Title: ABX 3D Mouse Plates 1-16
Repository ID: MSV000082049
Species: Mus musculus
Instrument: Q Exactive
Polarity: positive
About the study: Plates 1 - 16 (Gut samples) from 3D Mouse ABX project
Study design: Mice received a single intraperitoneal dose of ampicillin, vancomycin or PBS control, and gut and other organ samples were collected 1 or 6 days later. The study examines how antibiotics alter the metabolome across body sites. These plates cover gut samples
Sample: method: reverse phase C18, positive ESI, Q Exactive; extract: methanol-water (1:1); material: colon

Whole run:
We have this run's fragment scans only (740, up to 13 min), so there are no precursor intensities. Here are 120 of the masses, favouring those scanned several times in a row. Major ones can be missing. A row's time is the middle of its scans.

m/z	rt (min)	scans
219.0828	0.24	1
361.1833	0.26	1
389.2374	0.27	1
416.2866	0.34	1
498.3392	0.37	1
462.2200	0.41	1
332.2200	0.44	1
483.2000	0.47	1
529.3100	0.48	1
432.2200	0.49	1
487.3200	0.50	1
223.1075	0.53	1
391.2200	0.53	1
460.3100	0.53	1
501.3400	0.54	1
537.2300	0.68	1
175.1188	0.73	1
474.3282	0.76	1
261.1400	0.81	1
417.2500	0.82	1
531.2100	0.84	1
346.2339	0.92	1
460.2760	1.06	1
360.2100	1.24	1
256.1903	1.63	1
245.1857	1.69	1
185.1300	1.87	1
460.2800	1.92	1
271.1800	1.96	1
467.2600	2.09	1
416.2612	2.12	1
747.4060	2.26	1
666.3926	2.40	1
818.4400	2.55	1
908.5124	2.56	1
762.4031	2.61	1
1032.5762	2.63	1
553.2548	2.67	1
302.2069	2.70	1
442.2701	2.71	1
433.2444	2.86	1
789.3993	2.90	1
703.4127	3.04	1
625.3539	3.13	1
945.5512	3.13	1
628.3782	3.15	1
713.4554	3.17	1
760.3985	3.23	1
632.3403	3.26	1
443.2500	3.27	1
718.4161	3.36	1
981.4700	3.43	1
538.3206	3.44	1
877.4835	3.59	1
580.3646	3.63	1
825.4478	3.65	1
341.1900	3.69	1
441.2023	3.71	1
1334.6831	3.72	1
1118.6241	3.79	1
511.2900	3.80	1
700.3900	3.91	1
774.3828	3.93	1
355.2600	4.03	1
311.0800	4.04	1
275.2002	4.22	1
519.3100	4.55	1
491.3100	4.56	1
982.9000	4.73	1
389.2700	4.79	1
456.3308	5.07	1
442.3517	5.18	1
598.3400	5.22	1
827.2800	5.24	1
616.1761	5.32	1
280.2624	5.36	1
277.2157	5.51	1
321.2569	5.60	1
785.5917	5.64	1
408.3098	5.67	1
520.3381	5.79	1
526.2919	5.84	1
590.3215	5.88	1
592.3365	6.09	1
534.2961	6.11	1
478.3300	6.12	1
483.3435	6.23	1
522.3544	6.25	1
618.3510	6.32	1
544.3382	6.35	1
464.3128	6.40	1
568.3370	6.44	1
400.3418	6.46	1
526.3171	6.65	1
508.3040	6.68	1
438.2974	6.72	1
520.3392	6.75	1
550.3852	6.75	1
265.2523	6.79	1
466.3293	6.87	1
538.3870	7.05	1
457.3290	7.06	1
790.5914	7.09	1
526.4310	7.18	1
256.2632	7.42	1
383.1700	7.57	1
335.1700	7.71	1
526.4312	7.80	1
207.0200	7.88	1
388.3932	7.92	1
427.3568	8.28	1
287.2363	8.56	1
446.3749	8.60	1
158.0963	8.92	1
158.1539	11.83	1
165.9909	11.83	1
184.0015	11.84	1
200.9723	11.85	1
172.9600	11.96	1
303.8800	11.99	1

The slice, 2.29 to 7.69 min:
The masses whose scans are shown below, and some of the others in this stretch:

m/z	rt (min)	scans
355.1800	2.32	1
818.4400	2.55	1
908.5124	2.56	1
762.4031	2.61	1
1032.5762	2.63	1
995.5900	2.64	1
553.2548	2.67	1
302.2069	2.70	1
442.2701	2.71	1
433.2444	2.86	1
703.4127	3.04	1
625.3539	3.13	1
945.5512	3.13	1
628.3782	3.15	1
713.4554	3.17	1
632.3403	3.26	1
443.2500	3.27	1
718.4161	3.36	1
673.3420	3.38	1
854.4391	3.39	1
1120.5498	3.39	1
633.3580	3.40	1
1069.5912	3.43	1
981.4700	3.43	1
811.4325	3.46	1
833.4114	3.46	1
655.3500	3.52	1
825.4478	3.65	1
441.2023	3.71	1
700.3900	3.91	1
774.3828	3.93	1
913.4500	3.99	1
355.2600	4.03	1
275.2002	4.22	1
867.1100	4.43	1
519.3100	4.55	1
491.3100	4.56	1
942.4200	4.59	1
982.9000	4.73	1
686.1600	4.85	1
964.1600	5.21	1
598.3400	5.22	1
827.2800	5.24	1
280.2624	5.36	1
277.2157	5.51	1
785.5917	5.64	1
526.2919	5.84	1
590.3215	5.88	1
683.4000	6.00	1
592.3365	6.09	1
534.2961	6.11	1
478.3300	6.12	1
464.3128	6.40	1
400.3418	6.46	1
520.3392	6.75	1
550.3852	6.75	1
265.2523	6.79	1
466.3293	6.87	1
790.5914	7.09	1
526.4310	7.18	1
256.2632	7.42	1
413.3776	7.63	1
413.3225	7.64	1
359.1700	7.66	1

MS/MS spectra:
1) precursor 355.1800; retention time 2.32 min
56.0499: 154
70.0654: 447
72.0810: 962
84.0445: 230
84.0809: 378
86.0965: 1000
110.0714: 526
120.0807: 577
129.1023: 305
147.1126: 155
Small ions: 147.1126 C6H15N2O2+, 129.1023 C6H13N2O+, 120.0807 C8H10N+, 110.0714 C5H8N3+, 86.0965 C5H12N+, 84.0809 C5H10N+, 84.0445 C4H6NO+, 72.0810 C4H10N+, 70.0654 C4H8N+, 56.0499 C3H6N+. Tentative formulas, best first: C16H27N4O3S+ 0.09. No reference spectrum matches.

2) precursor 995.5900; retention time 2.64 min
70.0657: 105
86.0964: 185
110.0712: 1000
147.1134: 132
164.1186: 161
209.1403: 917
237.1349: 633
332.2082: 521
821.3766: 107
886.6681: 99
Small ions: 164.1186 C9H14N3+, 110.0712 C5H8N3+, 86.0964 C5H12N+. Formula: undetermined. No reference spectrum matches.

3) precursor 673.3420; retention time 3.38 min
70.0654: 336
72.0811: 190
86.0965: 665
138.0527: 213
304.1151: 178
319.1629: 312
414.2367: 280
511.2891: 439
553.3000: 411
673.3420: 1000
Best ion formula, uncertain: C32H50N4NaO10+.
Annotated peaks:
70.0654: C4H8N+
72.0811: C4H10N+
86.0965: C5H12N+
138.0527: C5H9NNaO2+
304.1151: C14H19NNaO5+
319.1629: C15H24N2NaO4+
414.2367: C21H33N3NaO4+
511.2891: C26H40N4NaO5+ (loss of C6H10O5)
673.3420: C32H50N4NaO10+ precursor

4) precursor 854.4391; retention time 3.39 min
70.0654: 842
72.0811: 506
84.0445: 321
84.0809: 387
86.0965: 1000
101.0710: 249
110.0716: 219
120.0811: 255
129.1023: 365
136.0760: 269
Best ion formula, uncertain: C39H61N9NaO11+. This ion alone may not settle the call.
Annotated peaks:
70.0654: C4H8N+
72.0811: C4H10N+
84.0445: C4H6NO+
84.0809: C5H10N+
86.0965: C5H12N+
101.0710: C4H9N2O+
110.0716: C5H8N3+
120.0811: C8H10N+
129.1023: C6H13N2O+
136.0760: C8H10NO+

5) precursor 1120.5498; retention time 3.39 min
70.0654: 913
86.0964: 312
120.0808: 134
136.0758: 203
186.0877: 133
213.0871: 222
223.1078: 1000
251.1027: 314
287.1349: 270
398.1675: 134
Small ions: 136.0758 C8H10NO+, 120.0808 C8H10N+, 86.0964 C5H12N+, 70.0654 C4H8N+. Formula: undetermined. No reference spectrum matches.

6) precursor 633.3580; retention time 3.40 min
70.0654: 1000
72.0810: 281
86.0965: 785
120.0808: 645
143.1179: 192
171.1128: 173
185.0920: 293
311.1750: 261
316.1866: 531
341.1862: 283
Ion C31H49N6O8+, likely [M+H]+ of C31H48N6O8; structure open.
Annotated peaks:
70.0654: C4H8N+
72.0810: C4H10N+
86.0965: C5H12N+
120.0808: C8H10N+
143.1179: C7H15N2O+
171.1128: C8H15N2O2+
185.0920: C8H13N2O3+
311.1750: C19H23N2O2+
316.1866: C14H26N3O5+
341.1862: C20H25N2O3+

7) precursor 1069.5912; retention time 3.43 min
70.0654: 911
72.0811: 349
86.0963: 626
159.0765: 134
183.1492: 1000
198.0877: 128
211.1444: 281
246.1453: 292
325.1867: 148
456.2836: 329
Small ions: 159.0765 C6H11N2O3+, 86.0963 C5H12N+, 72.0811 C4H10N+, 70.0654 C4H8N+. Formula: undetermined. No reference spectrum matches.

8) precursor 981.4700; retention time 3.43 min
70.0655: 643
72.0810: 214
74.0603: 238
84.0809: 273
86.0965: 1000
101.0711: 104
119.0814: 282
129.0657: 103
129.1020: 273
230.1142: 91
Small ions: 129.1020 C6H13N2O+, 129.0657 C5H9N2O2+, 119.0814 C4H11N2O2+, 101.0711 C4H9N2O+, 86.0965 C5H12N+, 84.0809 C5H10N+, 74.0603 C3H8NO+, 72.0810 C4H10N+, 70.0655 C4H8N+. Formula: undetermined. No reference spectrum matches.

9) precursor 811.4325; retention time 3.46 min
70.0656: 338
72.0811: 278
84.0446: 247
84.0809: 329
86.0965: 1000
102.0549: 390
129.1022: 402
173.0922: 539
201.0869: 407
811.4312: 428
Ion C38H60N8NaO10+, likely [M+Na]+ of C38H60N8O10; structure open. Class: Polypeptides. This ion alone may not settle the call.
Annotated peaks:
70.0656: C4H8N+
72.0811: C4H10N+
84.0446: C4H6NO+
84.0809: C5H10N+
86.0965: C5H12N+
102.0549: C4H8NO2+
129.1022: C6H13N2O+
173.0922: C7H13N2O3+
201.0869: C8H13N2O4+
811.4312: C38H60N8NaO10+ precursor

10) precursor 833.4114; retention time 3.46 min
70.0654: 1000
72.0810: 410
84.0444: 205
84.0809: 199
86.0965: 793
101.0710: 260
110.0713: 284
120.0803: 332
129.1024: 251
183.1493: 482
Comes out with scan 9, and the two masses fit one molecule, C38H60N8O10, as [M+Na]+ there and [M+2Na-H]+ here. Going by this scan only: Small ions: 129.1024 C6H13N2O+, 120.0803 C8H10N+, 110.0713 C5H8N3+, 101.0710 C4H9N2O+, 86.0965 C5H12N+, 84.0809 C5H10N+, 84.0444 C4H6NO+, 72.0810 C4H10N+, 70.0654 C4H8N+. Formula: undetermined. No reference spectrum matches.

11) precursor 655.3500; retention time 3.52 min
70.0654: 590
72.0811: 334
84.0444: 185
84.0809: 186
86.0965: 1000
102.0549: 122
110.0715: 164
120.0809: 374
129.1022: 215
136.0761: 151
Small ions: 136.0761 C8H10NO+, 129.1022 C6H13N2O+, 120.0809 C8H10N+, 110.0715 C5H8N3+, 102.0549 C4H8NO2+, 86.0965 C5H12N+, 84.0809 C5H10N+, 84.0444 C4H6NO+, 72.0811 C4H10N+, 70.0654 C4H8N+. Formula: undetermined. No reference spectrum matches.

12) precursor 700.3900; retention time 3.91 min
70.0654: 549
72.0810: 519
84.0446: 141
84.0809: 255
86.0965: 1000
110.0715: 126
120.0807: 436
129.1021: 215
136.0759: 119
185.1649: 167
Best ion formula, uncertain: C36H54N5O9+. This ion alone may not settle the call.
Annotated peaks:
70.0654: C4H8N+
72.0810: C4H10N+
84.0446: C4H6NO+
84.0809: C5H10N+
86.0965: C5H12N+
110.0715: C5H8N3+
120.0807: C8H10N+
129.1021: C6H13N2O+
136.0759: C8H10NO+
185.1649: C10H21N2O+

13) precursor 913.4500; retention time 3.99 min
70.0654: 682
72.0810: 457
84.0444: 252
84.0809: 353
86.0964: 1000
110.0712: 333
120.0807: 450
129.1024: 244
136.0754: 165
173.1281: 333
Small ions: 173.1281 C8H17N2O2+, 136.0754 C8H10NO+, 129.1024 C6H13N2O+, 120.0807 C8H10N+, 110.0712 C5H8N3+, 86.0964 C5H12N+, 84.0809 C5H10N+, 84.0444 C4H6NO+, 72.0810 C4H10N+, 70.0654 C4H8N+. Formula: undetermined. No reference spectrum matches.

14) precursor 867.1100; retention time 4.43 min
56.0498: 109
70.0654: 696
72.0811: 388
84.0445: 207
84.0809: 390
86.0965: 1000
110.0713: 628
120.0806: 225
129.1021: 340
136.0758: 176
Small ions: 136.0758 C8H10NO+, 129.1021 C6H13N2O+, 120.0806 C8H10N+, 110.0713 C5H8N3+, 86.0965 C5H12N+, 84.0809 C5H10N+, 84.0445 C4H6NO+, 72.0811 C4H10N+, 70.0654 C4H8N+, 56.0498 C3H6N+. Formula: undetermined. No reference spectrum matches.

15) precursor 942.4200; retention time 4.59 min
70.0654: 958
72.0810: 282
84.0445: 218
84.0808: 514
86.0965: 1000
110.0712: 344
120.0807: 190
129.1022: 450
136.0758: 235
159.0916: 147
Small ions: 159.0916 C10H11N2+, 136.0758 C8H10NO+, 129.1022 C6H13N2O+, 120.0807 C8H10N+, 110.0712 C5H8N3+, 86.0965 C5H12N+, 84.0808 C5H10N+, 84.0445 C4H6NO+, 72.0810 C4H10N+, 70.0654 C4H8N+. Formula: undetermined. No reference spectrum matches.

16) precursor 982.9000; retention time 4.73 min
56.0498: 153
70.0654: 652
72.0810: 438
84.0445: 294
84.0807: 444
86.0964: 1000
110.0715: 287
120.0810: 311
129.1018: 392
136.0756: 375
Small ions: 136.0756 C8H10NO+, 129.1018 C6H13N2O+, 120.0810 C8H10N+, 110.0715 C5H8N3+, 86.0964 C5H12N+, 84.0807 C5H10N+, 84.0445 C4H6NO+, 72.0810 C4H10N+, 70.0654 C4H8N+, 56.0498 C3H6N+. Formula: undetermined. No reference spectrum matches.

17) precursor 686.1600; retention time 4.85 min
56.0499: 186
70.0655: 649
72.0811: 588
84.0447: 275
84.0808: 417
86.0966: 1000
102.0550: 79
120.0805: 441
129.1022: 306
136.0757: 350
Small ions: 136.0757 C8H10NO+, 129.1022 C6H13N2O+, 120.0805 C8H10N+, 102.0550 C4H8NO2+, 86.0966 C5H12N+, 84.0808 C5H10N+, 84.0447 C4H6NO+, 72.0811 C4H10N+, 70.0655 C4H8N+, 56.0499 C3H6N+. Formula: undetermined. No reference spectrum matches.

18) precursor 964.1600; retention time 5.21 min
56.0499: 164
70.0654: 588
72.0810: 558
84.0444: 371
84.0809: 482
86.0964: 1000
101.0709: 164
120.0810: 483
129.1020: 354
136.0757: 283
Small ions: 136.0757 C8H10NO+, 129.1020 C6H13N2O+, 120.0810 C8H10N+, 101.0709 C4H9N2O+, 86.0964 C5H12N+, 84.0809 C5H10N+, 84.0444 C4H6NO+, 72.0810 C4H10N+, 70.0654 C4H8N+, 56.0499 C3H6N+. Formula: undetermined. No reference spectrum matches.

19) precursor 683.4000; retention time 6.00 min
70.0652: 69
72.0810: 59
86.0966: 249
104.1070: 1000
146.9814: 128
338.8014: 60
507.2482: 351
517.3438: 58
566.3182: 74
Small ions: 104.1070 C5H14NO+, 86.0966 C5H12N+, 72.0810 C4H10N+, 70.0652 C4H8N+. Formula: undetermined. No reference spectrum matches.

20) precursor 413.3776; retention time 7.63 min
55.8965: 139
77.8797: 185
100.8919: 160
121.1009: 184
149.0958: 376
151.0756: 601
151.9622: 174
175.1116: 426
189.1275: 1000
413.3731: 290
[M+H-H2O]+ of C29H50O2; a weak lead is alpha-Tocopherol, Cc1c(C)c2c(c(C)c1O)CCC(C)(CCCC(C)CCCC(C)CCCC(C)C)O2 or something close to it.
Annotated peaks:
121.1009: C9H13+
149.0958: C10H13O+
175.1116: C12H15O+
189.1275: C13H17O+
413.3731: C29H49O+ precursor

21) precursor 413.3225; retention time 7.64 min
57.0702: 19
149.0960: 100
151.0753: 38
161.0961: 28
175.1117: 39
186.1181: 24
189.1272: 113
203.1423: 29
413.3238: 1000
Best ion formula, uncertain: C22H46NaO5+. This ion alone may not settle the call.

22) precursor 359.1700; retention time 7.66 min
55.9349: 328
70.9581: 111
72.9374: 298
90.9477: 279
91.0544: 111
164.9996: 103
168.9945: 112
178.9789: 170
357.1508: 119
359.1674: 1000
Probably not a sample metabolite as such: iron adduct ion, FeC17H35O2S+.

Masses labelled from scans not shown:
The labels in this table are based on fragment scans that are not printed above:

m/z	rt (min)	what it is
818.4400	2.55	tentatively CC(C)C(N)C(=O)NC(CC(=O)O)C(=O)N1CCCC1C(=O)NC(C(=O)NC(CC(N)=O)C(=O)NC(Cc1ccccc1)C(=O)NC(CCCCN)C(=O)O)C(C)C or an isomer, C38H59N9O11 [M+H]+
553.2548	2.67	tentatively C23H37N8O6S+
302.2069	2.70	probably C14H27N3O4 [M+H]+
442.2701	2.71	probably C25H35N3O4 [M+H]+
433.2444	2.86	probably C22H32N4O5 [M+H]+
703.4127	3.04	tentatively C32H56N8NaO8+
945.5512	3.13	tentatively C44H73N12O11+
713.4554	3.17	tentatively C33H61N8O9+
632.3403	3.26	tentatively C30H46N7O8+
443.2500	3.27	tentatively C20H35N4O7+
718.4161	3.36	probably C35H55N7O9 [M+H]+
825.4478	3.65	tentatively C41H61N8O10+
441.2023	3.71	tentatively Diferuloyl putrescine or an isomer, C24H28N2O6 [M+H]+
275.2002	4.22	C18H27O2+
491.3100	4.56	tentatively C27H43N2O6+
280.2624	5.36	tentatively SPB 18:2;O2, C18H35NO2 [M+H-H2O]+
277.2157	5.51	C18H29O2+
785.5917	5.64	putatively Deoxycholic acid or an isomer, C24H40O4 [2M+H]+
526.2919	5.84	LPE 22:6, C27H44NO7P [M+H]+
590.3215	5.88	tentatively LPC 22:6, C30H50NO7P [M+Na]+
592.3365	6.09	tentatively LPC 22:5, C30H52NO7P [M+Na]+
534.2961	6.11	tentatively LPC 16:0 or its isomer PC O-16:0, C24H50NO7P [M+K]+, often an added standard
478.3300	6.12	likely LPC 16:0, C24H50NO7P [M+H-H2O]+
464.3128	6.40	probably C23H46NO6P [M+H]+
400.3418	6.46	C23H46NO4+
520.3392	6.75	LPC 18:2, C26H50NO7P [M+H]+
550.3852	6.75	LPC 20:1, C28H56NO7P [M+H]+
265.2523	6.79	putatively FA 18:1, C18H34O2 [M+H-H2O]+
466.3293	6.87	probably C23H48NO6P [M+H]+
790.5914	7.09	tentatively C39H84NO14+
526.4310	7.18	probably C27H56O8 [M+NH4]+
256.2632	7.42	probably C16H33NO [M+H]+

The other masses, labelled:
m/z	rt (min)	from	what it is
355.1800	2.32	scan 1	unknown
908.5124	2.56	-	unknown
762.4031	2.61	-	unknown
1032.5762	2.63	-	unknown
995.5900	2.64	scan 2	unknown
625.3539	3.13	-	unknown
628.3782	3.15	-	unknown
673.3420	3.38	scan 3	tentatively C32H50N4NaO10+
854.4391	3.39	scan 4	tentatively C39H61N9NaO11+
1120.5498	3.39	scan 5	unknown
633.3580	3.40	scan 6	probably C31H48N6O8 [M+H]+
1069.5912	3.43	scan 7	unknown
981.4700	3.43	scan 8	unknown
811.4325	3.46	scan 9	probably C38H60N8O10 [M+Na]+
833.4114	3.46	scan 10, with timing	probably [M+2Na-H]+ of the molecule that gives 811.4325 (C38H60N8O10)
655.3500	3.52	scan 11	unknown
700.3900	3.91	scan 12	tentatively C36H54N5O9+
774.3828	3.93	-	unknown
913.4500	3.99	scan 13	unknown
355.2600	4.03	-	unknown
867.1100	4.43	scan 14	unknown
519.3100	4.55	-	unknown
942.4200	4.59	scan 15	unknown
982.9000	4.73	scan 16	unknown
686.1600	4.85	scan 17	unknown
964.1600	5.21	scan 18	unknown
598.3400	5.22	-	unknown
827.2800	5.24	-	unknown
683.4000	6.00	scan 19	unknown
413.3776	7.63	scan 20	tentatively alpha-Tocopherol or an isomer, C29H50O2 [M+H-H2O]+
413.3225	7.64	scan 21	tentatively C22H46NaO5+
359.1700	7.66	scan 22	probably an iron adduct ion

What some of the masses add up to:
- At 3.46 min, 2 masses probably come from one molecule, C38H60N8O10: 811.4325 [M+Na]+ and 833.4114 [M+2Na-H]+.